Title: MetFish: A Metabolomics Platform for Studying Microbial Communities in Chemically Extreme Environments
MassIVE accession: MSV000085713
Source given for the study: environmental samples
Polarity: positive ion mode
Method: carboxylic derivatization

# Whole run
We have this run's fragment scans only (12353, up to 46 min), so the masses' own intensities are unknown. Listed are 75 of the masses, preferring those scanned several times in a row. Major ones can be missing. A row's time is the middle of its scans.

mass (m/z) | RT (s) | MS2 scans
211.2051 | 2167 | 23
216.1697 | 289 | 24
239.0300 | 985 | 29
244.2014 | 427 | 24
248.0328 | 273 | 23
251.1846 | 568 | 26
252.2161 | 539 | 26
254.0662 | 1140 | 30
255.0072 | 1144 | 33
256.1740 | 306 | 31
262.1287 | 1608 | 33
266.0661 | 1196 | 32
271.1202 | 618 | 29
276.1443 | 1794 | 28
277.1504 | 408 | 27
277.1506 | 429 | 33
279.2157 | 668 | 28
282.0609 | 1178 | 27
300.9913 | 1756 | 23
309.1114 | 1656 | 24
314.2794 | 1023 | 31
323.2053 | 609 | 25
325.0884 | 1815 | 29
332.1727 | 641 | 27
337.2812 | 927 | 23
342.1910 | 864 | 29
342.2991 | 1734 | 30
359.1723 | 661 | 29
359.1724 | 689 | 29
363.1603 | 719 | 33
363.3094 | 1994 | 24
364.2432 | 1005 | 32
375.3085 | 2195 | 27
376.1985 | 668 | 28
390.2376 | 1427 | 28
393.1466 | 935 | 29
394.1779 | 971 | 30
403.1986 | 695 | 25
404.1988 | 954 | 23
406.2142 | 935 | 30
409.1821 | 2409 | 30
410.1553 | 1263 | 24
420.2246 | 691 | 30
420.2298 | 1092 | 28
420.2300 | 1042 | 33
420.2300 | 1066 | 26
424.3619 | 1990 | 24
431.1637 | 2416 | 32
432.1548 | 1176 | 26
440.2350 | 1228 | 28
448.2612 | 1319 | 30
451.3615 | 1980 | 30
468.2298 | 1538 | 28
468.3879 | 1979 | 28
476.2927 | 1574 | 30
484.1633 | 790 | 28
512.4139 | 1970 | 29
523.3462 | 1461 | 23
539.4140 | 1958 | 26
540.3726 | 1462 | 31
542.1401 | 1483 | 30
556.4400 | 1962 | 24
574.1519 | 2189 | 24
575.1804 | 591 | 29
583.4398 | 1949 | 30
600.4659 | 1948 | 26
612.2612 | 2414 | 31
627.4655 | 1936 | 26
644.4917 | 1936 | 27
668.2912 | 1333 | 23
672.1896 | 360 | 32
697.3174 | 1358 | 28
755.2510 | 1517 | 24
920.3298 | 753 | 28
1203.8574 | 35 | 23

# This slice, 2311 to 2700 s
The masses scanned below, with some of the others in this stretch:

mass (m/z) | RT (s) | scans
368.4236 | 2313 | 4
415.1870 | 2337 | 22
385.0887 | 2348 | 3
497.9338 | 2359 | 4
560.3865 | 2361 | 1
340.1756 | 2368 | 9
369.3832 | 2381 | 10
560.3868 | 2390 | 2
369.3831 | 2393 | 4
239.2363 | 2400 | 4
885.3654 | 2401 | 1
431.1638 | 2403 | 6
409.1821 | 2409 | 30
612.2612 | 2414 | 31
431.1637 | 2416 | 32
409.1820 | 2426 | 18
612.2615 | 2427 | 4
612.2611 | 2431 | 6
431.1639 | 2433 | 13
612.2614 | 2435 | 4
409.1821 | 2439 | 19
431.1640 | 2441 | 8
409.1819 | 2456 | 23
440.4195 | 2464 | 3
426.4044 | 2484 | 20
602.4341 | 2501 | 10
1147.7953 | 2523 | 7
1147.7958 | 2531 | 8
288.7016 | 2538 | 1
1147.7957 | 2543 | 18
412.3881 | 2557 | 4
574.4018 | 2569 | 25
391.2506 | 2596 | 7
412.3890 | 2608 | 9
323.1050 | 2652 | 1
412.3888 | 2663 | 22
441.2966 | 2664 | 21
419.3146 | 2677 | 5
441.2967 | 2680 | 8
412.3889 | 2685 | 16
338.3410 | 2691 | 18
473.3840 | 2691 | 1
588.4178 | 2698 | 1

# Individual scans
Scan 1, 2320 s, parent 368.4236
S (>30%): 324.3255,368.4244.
Tentative composition C25H54N+. Much of the strong signal is not assigned to this ion.

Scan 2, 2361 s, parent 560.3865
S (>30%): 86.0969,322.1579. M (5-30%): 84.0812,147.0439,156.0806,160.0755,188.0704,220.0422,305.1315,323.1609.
Likely formula C32H53N3O3S ([M+H]+, ion C32H54N3O3S+). Class: Naphthalenes.
Peak formulas, by exact mass: m/z 84.0812 C5H10N+ | m/z 86.0969 C5H12N+ | m/z 147.0439 C9H7O2+ | m/z 156.0806 C11H10N+ | m/z 160.0755 C10H10NO+ | m/z 188.0704 C11H10NO2+ | m/z 220.0422 C11H10NO2S+ | m/z 305.1315 C16H21N2O2S+
Possible structures for C32H53N3O3S [M+H]+ (probability): 0.20 CCCCCCCCCCCCCCCC(=O)NCCCCCNS(=O)(=O)c1cccc2c(NC)cccc12 (in silico) | 0.80 something else

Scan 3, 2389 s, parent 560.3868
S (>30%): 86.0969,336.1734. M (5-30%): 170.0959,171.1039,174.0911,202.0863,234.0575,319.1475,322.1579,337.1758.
Likely formula C32H53N3O3S ([M+H]+, ion C32H54N3O3S+).

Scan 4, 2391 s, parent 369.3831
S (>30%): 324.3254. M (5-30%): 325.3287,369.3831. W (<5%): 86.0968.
Composition C23H49N2O+; not identified further.

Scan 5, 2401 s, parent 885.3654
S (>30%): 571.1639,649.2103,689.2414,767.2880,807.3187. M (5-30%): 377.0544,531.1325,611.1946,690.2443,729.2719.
Tentative composition C53H59O8P2+. A better scan would help confirm this.

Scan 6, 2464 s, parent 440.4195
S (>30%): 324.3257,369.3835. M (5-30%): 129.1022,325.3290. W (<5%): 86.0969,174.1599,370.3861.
Candidate ion formulas, none certain: C26H54N3O2+, score 0.81. If right, neutral C26H53N3O2, [M+H]+. Under C26H54N3O2+: fragment formulas: 369.3835 C23H49N2O+, 324.3257 C21H42NO+, 129.1022 C6H13N2O+. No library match.

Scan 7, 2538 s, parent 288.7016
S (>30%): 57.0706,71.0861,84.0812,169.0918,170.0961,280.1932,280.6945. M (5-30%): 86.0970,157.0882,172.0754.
Fragments with one fitting formula: 86.0970 C5H12N+, 84.0812 C5H10N+, 71.0861 C5H11+. Commonly read as 86.0970 (leucine or isoleucine immonium), 84.0812 (lysine or pipecolate immonium), though other structures fit. Formula: undetermined. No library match.

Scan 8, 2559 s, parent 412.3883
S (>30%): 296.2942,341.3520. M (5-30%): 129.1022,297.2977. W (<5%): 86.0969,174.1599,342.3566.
Tentative composition C24H50N3O2+.

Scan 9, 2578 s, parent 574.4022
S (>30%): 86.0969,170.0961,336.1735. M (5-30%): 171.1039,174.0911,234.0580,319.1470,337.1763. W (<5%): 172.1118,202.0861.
Likely formula C33H55N3O3S ([M+H]+, ion C33H56N3O3S+).

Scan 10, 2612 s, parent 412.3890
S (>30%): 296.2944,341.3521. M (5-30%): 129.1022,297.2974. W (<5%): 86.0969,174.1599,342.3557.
Tentative composition C24H50N3O2+.

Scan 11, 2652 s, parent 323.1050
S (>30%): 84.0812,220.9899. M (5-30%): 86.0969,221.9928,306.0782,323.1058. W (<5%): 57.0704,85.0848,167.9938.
Tentative composition C15H19N2O4S+.
Peak formulas, by exact mass: m/z 84.0812 C5H10N+ | m/z 86.0969 C5H12N+ | m/z 323.1058 C15H19N2O4S+ precursor

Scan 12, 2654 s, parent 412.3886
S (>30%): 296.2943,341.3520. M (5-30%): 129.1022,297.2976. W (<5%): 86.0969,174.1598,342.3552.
Tentative composition C24H50N3O2+.

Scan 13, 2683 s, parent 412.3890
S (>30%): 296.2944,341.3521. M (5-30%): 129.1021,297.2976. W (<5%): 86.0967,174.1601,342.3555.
Tentative composition C24H50N3O2+.

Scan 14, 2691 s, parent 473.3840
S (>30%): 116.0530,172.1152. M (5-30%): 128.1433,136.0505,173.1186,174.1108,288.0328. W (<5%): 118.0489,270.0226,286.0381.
Fragments with one fitting formula: 136.0505 C6H6N3O+, 128.1433 C8H18N+. Formula: undetermined. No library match.

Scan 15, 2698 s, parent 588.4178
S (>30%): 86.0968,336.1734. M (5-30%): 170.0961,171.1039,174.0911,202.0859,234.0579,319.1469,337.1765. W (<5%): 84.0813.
Likely formula C34H57N3O3S ([M+H]+, ion C34H58N3O3S+).

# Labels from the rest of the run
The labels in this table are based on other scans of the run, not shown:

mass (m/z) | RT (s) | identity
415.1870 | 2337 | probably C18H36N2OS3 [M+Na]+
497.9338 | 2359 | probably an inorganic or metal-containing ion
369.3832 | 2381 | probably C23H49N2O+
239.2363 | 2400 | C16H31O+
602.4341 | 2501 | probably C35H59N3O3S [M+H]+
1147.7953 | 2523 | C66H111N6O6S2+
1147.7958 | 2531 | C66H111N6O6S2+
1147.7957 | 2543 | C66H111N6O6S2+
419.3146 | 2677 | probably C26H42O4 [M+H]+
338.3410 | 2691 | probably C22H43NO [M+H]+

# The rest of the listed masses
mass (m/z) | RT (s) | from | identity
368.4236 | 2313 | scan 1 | tentatively C25H54N+ (the spectrum may be mixed)
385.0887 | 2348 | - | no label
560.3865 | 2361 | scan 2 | probably C32H53N3O3S [M+H]+
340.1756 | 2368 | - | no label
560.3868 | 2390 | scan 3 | probably C32H53N3O3S [M+H]+
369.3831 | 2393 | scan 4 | probably C23H49N2O+
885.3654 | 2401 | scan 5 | tentatively C53H59O8P2+
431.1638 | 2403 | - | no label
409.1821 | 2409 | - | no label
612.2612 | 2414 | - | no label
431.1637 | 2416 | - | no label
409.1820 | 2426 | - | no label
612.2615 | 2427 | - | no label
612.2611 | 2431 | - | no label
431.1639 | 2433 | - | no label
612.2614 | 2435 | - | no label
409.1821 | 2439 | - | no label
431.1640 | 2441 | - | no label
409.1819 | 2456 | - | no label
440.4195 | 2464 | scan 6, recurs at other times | no label (perhaps background, or a peak's tail)
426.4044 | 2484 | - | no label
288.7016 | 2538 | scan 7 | no label
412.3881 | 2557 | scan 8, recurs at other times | tentatively C24H50N3O2+ (perhaps background, or a peak's tail)
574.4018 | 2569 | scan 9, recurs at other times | probably C33H55N3O3S [M+H]+ (perhaps background, or a peak's tail)
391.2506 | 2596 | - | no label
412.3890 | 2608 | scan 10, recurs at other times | tentatively C24H50N3O2+ (perhaps background, or a peak's tail)
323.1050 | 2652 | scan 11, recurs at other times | tentatively C15H19N2O4S+ (perhaps background, or a peak's tail)
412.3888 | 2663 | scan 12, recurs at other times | tentatively C24H50N3O2+ (perhaps background, or a peak's tail)
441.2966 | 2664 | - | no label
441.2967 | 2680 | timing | probably [M+Na]+ of the molecule that gives 419.3146 (C26H42O4)
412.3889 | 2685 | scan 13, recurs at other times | tentatively C24H50N3O2+ (perhaps background, or a peak's tail)
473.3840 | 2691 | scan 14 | no label
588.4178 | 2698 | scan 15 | probably C34H57N3O3S [M+H]+

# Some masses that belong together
- At 2677 s, 2 masses probably come from one molecule, C26H42O4: 419.3146 [M+H]+ and 441.2967 [M+Na]+.